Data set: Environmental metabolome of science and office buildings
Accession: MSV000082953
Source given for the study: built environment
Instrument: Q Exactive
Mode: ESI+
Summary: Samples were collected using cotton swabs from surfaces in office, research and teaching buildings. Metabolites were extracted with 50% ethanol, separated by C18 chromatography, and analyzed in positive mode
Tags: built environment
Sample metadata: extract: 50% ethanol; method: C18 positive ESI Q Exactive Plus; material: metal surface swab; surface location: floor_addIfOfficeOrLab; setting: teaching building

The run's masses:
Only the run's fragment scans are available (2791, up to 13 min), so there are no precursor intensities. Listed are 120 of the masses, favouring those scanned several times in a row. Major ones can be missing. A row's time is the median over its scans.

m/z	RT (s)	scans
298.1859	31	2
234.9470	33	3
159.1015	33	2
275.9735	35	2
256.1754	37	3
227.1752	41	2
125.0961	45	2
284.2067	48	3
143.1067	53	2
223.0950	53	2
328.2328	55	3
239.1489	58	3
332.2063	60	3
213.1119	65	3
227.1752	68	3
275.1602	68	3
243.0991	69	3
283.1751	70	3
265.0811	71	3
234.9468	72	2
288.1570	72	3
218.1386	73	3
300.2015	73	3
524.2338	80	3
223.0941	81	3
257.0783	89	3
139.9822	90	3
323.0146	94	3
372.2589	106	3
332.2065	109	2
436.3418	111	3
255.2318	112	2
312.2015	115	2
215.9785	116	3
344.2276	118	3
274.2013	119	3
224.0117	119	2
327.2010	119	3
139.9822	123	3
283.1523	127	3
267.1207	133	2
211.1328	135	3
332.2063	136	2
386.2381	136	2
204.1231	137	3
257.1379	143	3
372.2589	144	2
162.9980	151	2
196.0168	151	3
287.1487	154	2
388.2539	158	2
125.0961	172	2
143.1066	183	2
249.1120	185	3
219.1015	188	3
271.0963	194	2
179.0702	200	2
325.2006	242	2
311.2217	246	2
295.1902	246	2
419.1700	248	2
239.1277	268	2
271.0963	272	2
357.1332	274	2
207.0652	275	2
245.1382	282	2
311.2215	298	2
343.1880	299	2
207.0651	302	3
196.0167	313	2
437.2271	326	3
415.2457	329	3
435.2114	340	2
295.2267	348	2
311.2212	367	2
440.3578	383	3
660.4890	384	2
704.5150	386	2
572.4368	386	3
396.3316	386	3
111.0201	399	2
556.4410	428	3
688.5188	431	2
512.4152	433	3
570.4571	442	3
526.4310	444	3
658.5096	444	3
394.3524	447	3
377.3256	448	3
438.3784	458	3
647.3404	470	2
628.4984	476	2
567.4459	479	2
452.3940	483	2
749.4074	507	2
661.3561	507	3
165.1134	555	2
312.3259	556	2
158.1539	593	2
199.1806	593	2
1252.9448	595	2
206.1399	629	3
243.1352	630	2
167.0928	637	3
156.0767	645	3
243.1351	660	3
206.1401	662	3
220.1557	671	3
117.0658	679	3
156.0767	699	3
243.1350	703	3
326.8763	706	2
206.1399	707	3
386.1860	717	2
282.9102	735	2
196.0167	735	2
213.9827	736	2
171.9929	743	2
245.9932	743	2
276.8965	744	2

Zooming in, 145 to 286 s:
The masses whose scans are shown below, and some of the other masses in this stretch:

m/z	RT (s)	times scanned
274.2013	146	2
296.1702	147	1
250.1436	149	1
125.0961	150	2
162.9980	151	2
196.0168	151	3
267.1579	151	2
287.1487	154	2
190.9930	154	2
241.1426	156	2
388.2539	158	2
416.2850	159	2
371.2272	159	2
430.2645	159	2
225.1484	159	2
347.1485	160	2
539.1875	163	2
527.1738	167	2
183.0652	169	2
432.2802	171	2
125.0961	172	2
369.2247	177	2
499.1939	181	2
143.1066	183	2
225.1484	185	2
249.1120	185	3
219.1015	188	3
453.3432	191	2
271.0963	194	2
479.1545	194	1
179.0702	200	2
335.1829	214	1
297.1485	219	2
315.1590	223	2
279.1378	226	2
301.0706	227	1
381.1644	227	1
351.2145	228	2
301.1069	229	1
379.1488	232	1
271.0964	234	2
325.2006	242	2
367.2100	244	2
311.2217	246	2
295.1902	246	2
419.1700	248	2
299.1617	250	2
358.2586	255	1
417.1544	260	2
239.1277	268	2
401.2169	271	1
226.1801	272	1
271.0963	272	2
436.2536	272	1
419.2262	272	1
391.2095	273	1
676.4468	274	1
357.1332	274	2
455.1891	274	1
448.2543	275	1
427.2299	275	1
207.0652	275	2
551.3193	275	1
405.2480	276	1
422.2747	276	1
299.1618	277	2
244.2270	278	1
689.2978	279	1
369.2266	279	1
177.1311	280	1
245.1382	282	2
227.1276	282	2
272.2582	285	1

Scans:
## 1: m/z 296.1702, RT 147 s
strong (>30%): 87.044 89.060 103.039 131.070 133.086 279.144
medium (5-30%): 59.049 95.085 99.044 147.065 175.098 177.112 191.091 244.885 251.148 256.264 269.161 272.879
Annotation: C12H26NO7+; most likely C12H22O7 as [M+NH4]+. No structure assigned. Confidence 0.94.
Ranked candidates for C12H22O7 [M+NH4]+:
  1,4,7,10,13,16-hexaoxacyclooctadecan-2-one, O=C1COCCOCCOCCOCCOCCO1 49%
  not listed 51%
Assigned peaks:
  279.144 = C12H23O7+
  251.148 = C11H23O6+
  191.091 = C8H15O5+
  177.112 = C8H17O4+
  147.065 = C6H11O4+
  133.086 = C6H13O3+
  131.070 = C6H11O3+
  103.039 = C4H7O3+
  99.044 = C5H7O2+
  95.085 = C7H11+
  89.060 = C4H9O2+
  87.044 = C4H7O2+
  59.049 = C3H7O+

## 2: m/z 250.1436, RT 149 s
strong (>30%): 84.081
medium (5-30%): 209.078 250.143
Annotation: Ion formula C14H20NO3+; adduct and structure open. Confidence 0.97.
Assigned peaks:
  250.143 = precursor
  84.081 = C5H10N+

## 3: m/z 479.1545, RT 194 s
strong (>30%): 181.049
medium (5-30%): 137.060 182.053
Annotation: Ion formula C23H27O11+; adduct and structure open. Confidence 1.00.
Assigned peaks:
  181.049 = C9H9O4+
  137.060 = C8H9O2+

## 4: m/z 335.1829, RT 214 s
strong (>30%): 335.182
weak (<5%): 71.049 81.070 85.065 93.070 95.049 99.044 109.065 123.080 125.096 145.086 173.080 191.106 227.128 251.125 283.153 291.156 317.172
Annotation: C17H28NaO5+; most likely C17H28O5 as [M+Na]+. No structure assigned. Confidence 0.92.
Assigned peaks:
  335.182 = precursor
  317.172 = C17H26NaO4+
  291.156 = C15H24NaO4+
  283.153 = C15H23O5+
  251.125 = C12H20NaO4+
  227.128 = C12H19O4+
  191.106 = C12H15O2+
  173.080 = C8H13O4+
  145.086 = C7H13O3+
  125.096 = C8H13O+
  123.080 = C8H11O+
  109.065 = C7H9O+
  99.044 = C5H7O2+
  95.049 = C6H7O+
  93.070 = C7H9+
  85.065 = C5H9O+
  81.070 = C6H9+
  71.049 = C4H7O+

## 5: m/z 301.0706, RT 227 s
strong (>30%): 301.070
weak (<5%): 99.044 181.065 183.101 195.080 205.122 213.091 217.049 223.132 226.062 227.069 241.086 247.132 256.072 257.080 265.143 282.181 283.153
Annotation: Ion formula C16H13O6+; adduct and structure open. Confidence 0.99.
Assigned peaks:
  301.070 = precursor
  257.080 = C15H13O4+
  256.072 = C15H12O4+•
  227.069 = C14H11O3+
  226.062 = C14H10O3+•
  217.049 = C12H9O4+
  213.091 = C14H13O2+
  195.080 = C14H11O+
  181.065 = C13H9O+
  99.044 = C5H7O2+

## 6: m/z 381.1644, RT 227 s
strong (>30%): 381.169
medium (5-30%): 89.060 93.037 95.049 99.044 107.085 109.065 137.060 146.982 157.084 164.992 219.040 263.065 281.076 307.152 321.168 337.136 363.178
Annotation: C14H31NaO8P+; most likely C14H31O8P as [M+Na]+. No structure assigned. Confidence 0.95.
Assigned peaks:
  381.169 = precursor
  281.076 = C8H19NaO7P+
  263.065 = C8H17NaO6P+
  219.040 = C6H13NaO5P+
  164.992 = C2H7NaO5P+
  157.084 = C6H14NaO3+
  146.982 = C2H5NaO4P+
  137.060 = C8H9O2+
  109.065 = C7H9O+
  107.085 = C8H11+
  99.044 = C5H7O2+
  95.049 = C6H7O+
  89.060 = C4H9O2+

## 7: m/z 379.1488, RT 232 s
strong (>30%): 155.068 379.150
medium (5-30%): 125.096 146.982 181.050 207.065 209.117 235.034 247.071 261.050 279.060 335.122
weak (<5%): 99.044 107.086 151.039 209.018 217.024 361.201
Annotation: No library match. Formula: undetermined. Low-mass fragments fit 125.096 C8H13O+, 107.086 C8H11+, 99.044 C5H7O2+.

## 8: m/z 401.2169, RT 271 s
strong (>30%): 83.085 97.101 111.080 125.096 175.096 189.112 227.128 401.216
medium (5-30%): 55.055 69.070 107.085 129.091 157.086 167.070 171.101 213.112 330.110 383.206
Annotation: Best ion formula, uncertain: C20H33O8+. Confidence 0.70.
Assigned peaks:
  401.216 = precursor
  383.206 = C20H31O7+
  227.128 = C12H19O4+
  213.112 = C11H17O4+
  189.112 = C9H17O4+
  175.096 = C8H15O4+
  171.101 = C9H15O3+
  167.070 = C9H11O3+
  157.086 = C8H13O3+
  129.091 = C7H13O2+
  125.096 = C8H13O+
  111.080 = C7H11O+
  107.085 = C8H11+
  97.101 = C7H13+
  83.085 = C6H11+
  69.070 = C5H9+
  55.055 = C4H7+

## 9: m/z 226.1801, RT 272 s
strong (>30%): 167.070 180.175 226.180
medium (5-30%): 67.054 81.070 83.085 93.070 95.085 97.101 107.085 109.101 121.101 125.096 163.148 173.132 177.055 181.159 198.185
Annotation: Best ion formula, uncertain: C13H24NO2+. Confidence 0.81.
Assigned peaks:
  226.180 = precursor
  198.185 = C12H24NO+
  181.159 = C12H21O+
  180.175 = C12H22N+
  173.132 = C13H17+
  163.148 = C12H19+
  125.096 = C8H13O+
  121.101 = C9H13+
  109.101 = C8H13+
  107.085 = C8H11+
  97.101 = C7H13+
  95.085 = C7H11+
  93.070 = C7H9+
  83.085 = C6H11+
  81.070 = C6H9+
  67.054 = C5H7+

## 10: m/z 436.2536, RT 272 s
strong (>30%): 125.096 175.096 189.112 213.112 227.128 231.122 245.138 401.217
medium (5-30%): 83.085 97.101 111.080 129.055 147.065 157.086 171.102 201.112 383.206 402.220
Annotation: Best ion formula, uncertain: C20H38NO9+.
Assigned peaks:
  401.217 = C20H33O8+
  383.206 = C20H31O7+
  245.138 = C12H21O5+
  231.122 = C11H19O5+
  227.128 = C12H19O4+
  213.112 = C11H17O4+
  201.112 = C10H17O4+
  189.112 = C9H17O4+
  175.096 = C8H15O4+
  171.102 = C9H15O3+
  157.086 = C8H13O3+
  147.065 = C6H11O4+
  129.055 = C6H9O3+
  125.096 = C8H13O+
  111.080 = C7H11O+
  97.101 = C7H13+
  83.085 = C6H11+

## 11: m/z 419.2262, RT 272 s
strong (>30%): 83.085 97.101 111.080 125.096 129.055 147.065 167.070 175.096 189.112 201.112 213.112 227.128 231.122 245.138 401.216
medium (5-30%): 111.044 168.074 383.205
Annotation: Best ion formula, uncertain: C20H35O9+.
Assigned peaks:
  401.216 = C20H33O8+
  383.205 = C20H31O7+
  245.138 = C12H21O5+
  231.122 = C11H19O5+
  227.128 = C12H19O4+
  213.112 = C11H17O4+
  201.112 = C10H17O4+
  189.112 = C9H17O4+
  175.096 = C8H15O4+
  167.070 = C9H11O3+
  147.065 = C6H11O4+
  129.055 = C6H9O3+
  125.096 = C8H13O+
  111.080 = C7H11O+
  111.044 = C6H7O2+
  97.101 = C7H13+
  83.085 = C6H11+

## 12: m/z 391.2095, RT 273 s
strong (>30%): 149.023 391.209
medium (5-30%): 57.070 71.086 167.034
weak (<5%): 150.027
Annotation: Best ion formula, uncertain: C20H32NaO6+. Confidence 0.67.
Assigned peaks:
  391.209 = precursor
  167.034 = C8H7O4+
  149.023 = C8H5O3+
  71.086 = C5H11+
  57.070 = C4H9+

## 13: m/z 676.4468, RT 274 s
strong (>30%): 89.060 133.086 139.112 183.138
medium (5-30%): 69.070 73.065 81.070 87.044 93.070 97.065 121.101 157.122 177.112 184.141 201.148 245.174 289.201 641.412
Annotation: C31H66NO14+; most likely C31H62O14 as [M+NH4]+. No structure assigned. Confidence 0.94.
Assigned peaks:
  641.412 = C31H61O13+
  289.201 = C15H29O5+
  245.174 = C13H25O4+
  201.148 = C11H21O3+
  183.138 = C11H19O2+
  177.112 = C8H17O4+
  157.122 = C9H17O2+
  139.112 = C9H15O+
  133.086 = C6H13O3+
  121.101 = C9H13+
  97.065 = C6H9O+
  93.070 = C7H9+
  89.060 = C4H9O2+
  87.044 = C4H7O2+
  81.070 = C6H9+
  73.065 = C4H9O+
  69.070 = C5H9+

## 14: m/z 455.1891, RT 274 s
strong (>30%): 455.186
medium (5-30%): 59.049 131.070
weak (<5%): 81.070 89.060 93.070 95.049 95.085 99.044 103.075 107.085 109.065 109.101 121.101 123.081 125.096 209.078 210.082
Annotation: [M+Na]+ of C20H32O10; best candidate, uncertain: 1,4,7,14,17,20-hexaoxacyclohexacosane-8,13,21,26-tetrone, O=C1CCCCC(=O)OCCOCCOC(=O)CCCCC(=O)OCCOCCO1. This ion alone may not settle the call. Confidence 0.56.
Assigned peaks:
  455.186 = precursor
  209.078 = C9H14NaO4+
  131.070 = C6H11O3+
  125.096 = C8H13O+
  123.081 = C8H11O+
  121.101 = C9H13+
  109.101 = C8H13+
  109.065 = C7H9O+
  107.085 = C8H11+
  103.075 = C5H11O2+
  99.044 = C5H7O2+
  95.085 = C7H11+
  95.049 = C6H7O+
  93.070 = C7H9+
  89.060 = C4H9O2+
  81.070 = C6H9+
  59.049 = C3H7O+

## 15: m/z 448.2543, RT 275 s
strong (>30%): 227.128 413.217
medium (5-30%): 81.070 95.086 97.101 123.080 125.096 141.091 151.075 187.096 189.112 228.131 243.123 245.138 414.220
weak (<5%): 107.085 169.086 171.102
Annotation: Best ion formula, uncertain: C21H38NO9+.
Assigned peaks:
  413.217 = C21H33O8+
  245.138 = C12H21O5+
  243.123 = C12H19O5+
  227.128 = C12H19O4+
  189.112 = C9H17O4+
  187.096 = C9H15O4+
  171.102 = C9H15O3+
  169.086 = C9H13O3+
  151.075 = C9H11O2+
  141.091 = C8H13O2+
  125.096 = C8H13O+
  123.080 = C8H11O+
  107.085 = C8H11+
  97.101 = C7H13+
  95.086 = C7H11+
  81.070 = C6H9+

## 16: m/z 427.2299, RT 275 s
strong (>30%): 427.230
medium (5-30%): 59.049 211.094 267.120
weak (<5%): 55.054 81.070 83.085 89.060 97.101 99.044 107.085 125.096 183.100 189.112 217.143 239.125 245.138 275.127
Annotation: Best ion formula, uncertain: C20H36NaO8+.
Assigned peaks:
  427.230 = precursor
  267.120 = C12H20NaO5+
  245.138 = C12H21O5+
  239.125 = C11H20NaO4+
  217.143 = C11H21O4+
  211.094 = C9H16NaO4+
  189.112 = C9H17O4+
  183.100 = C8H16NaO3+
  125.096 = C8H13O+
  107.085 = C8H11+
  99.044 = C5H7O2+
  97.101 = C7H13+
  89.060 = C4H9O2+
  83.085 = C6H11+
  81.070 = C6H9+
  59.049 = C3H7O+
  55.054 = C4H7+

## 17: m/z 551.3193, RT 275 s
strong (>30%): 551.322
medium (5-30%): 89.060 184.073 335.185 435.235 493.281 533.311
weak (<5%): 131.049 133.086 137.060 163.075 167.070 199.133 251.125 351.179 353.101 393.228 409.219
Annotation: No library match. Formula: undetermined. Low-mass fragments fit 137.060 C8H9O2+, 133.086 C6H13O3+, 89.060 C4H9O2+. Possible markers: 133.086 (polyethylene glycol unit), 89.060 (polyethylene glycol unit).

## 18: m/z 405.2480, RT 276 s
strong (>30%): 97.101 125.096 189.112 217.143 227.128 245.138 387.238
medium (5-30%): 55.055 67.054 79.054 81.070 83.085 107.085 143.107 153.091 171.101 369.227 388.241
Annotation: Best ion formula, uncertain: C20H37O8+.
Assigned peaks:
  387.238 = C20H35O7+
  369.227 = C20H33O6+
  245.138 = C12H21O5+
  227.128 = C12H19O4+
  217.143 = C11H21O4+
  189.112 = C9H17O4+
  171.101 = C9H15O3+
  153.091 = C9H13O2+
  143.107 = C8H15O2+
  125.096 = C8H13O+
  107.085 = C8H11+
  97.101 = C7H13+
  83.085 = C6H11+
  81.070 = C6H9+
  79.054 = C6H7+
  67.054 = C5H7+
  55.055 = C4H7+

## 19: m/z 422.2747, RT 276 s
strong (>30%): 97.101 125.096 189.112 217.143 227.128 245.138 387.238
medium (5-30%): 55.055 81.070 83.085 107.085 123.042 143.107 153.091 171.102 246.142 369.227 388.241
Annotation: Best ion formula, uncertain: C20H40NO8+.
Assigned peaks:
  387.238 = C20H35O7+
  369.227 = C20H33O6+
  245.138 = C12H21O5+
  227.128 = C12H19O4+
  217.143 = C11H21O4+
  189.112 = C9H17O4+
  171.102 = C9H15O3+
  153.091 = C9H13O2+
  143.107 = C8H15O2+
  125.096 = C8H13O+
  107.085 = C8H11+
  97.101 = C7H13+
  83.085 = C6H11+
  81.070 = C6H9+
  55.055 = C4H7+

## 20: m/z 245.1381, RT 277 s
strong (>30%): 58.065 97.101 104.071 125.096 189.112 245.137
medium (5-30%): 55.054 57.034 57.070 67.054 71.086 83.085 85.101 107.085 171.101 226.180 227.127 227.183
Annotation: Best ion formula, uncertain: C12H21O5+.

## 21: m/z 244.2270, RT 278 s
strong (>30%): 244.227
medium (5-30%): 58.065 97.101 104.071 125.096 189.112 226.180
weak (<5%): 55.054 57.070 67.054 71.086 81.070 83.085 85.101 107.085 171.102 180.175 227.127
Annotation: C14H30NO2+; most likely C14H29NO2 as [M+H]+. No structure assigned. Confidence 0.80.
Assigned peaks:
  244.227 = precursor
  180.175 = C12H22N+
  125.096 = C8H13O+
  107.085 = C8H11+
  104.071 = C4H10NO2+
  97.101 = C7H13+
  85.101 = C6H13+
  83.085 = C6H11+
  81.070 = C6H9+
  71.086 = C5H11+
  67.054 = C5H7+
  58.065 = C3H8N+
  57.070 = C4H9+
  55.054 = C4H7+

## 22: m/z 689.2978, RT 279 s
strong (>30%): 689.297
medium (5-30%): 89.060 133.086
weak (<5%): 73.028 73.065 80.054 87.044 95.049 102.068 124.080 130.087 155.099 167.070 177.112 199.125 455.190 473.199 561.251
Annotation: C30H50NaO16+; most likely C30H50O16 as [M+Na]+. No structure assigned. This ion alone may not settle the call. Confidence 0.86.
Assigned peaks:
  689.297 = precursor
  561.251 = C24H42NaO13+
  473.199 = C20H34NaO11+
  177.112 = C8H17O4+
  167.070 = C9H11O3+
  133.086 = C6H13O3+
  95.049 = C6H7O+
  89.060 = C4H9O2+
  87.044 = C4H7O2+
  73.065 = C4H9O+
  73.028 = C3H5O2+

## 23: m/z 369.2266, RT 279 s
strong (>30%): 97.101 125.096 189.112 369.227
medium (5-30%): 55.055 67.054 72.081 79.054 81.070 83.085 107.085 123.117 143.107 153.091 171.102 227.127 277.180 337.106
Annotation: Best ion formula, uncertain: C20H33O6+. This ion alone may not settle the call. Confidence 0.62.
Assigned peaks:
  369.227 = precursor
  277.180 = C17H25O3+
  227.127 = C12H19O4+
  189.112 = C9H17O4+
  171.102 = C9H15O3+
  153.091 = C9H13O2+
  143.107 = C8H15O2+
  125.096 = C8H13O+
  123.117 = C9H15+
  107.085 = C8H11+
  97.101 = C7H13+
  83.085 = C6H11+
  81.070 = C6H9+
  79.054 = C6H7+
  67.054 = C5H7+
  55.055 = C4H7+

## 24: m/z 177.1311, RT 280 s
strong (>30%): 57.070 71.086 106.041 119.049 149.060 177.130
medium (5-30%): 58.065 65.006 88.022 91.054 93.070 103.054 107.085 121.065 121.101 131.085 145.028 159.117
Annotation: Best ion formula, uncertain: C9H21OS+. The call may need more than this one scan.

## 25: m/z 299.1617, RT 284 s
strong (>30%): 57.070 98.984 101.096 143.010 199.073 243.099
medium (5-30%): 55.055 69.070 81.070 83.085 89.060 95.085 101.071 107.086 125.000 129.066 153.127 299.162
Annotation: Level 3: C12H27O6P | [M+H]+ | Bis(2-butoxyethyl) hydrogen phosphate or isomer | CCCCOCCOP(=O)(O)OCCOCCCC.
Assigned peaks:
  299.162 = precursor
  199.073 = C6H16O5P+
  143.010 = C2H8O5P+
  101.096 = C6H13O+
  98.984 = H4O4P+
  83.085 = C6H11+
  57.070 = C4H9+
  55.055 = C4H7+

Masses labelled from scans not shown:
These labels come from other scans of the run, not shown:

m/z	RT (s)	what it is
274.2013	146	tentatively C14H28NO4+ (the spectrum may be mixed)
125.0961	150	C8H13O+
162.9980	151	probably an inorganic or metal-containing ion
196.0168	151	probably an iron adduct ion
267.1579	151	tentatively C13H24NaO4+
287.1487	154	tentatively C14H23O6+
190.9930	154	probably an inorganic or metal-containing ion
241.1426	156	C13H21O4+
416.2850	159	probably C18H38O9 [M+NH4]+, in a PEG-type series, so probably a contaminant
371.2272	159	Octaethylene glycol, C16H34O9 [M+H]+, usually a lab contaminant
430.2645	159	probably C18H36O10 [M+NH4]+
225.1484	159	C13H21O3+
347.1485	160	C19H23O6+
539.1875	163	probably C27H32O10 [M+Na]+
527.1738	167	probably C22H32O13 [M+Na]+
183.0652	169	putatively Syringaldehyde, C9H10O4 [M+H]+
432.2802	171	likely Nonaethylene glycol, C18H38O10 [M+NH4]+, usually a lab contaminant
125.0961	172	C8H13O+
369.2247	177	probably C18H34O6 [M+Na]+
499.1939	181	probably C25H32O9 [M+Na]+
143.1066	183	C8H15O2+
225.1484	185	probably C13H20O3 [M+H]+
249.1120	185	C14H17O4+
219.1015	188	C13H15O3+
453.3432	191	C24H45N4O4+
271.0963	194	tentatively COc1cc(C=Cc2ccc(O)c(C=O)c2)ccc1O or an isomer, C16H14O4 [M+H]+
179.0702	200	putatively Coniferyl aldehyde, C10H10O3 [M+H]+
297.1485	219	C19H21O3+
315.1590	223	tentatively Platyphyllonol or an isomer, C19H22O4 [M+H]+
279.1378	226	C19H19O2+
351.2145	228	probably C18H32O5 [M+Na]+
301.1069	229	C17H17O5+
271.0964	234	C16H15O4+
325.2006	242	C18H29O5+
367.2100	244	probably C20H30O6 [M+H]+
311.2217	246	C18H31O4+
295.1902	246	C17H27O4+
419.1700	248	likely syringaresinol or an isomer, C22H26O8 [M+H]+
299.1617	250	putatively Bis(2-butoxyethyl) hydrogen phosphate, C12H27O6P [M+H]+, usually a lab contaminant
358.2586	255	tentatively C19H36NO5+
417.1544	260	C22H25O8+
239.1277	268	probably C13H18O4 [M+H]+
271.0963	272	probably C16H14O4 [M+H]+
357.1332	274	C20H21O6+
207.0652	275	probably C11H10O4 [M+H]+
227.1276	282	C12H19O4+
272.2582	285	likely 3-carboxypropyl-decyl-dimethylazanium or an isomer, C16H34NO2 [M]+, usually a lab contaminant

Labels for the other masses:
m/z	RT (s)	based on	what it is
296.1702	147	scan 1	probably C12H22O7 [M+NH4]+
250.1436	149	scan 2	C14H20NO3+
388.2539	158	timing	probably [M+NH4]+ of the molecule that gives 371.2272 (Octaethylene glycol), usually a lab contaminant
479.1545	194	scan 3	C23H27O11+
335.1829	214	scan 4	probably C17H28O5 [M+Na]+
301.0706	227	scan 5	C16H13O6+
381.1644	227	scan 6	probably C14H31O8P [M+Na]+
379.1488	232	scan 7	not assigned
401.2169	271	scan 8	tentatively C20H33O8+
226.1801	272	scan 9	tentatively C13H24NO2+
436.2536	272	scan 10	tentatively C20H38NO9+
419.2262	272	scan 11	tentatively C20H35O9+
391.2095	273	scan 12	tentatively C20H32NaO6+
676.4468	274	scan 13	probably C31H62O14 [M+NH4]+
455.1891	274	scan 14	tentatively 1,4,7,14,17,20-hexaoxacyclohexacosane-8,13,21,26-tetrone, C20H32O10 [M+Na]+, usually a lab contaminant
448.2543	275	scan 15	tentatively C21H38NO9+
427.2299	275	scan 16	tentatively C20H36NaO8+
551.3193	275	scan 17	not assigned
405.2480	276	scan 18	tentatively C20H37O8+
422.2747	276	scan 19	tentatively C20H40NO8+
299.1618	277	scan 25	tentatively Bis(2-butoxyethyl) hydrogen phosphate or an isomer, C12H27O6P [M+H]+, usually a lab contaminant
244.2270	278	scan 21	probably C14H29NO2 [M+H]+
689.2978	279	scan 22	probably C30H50O16 [M+Na]+
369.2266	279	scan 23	tentatively C20H33O6+
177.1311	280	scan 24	tentatively C9H21OS+
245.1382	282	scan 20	tentatively C12H21O5+

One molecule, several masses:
- At 159 s, 2 masses probably come from one molecule, Octaethylene glycol (C16H34O9), usually a lab contaminant: 371.2272 [M+H]+ and 388.2539 [M+NH4]+.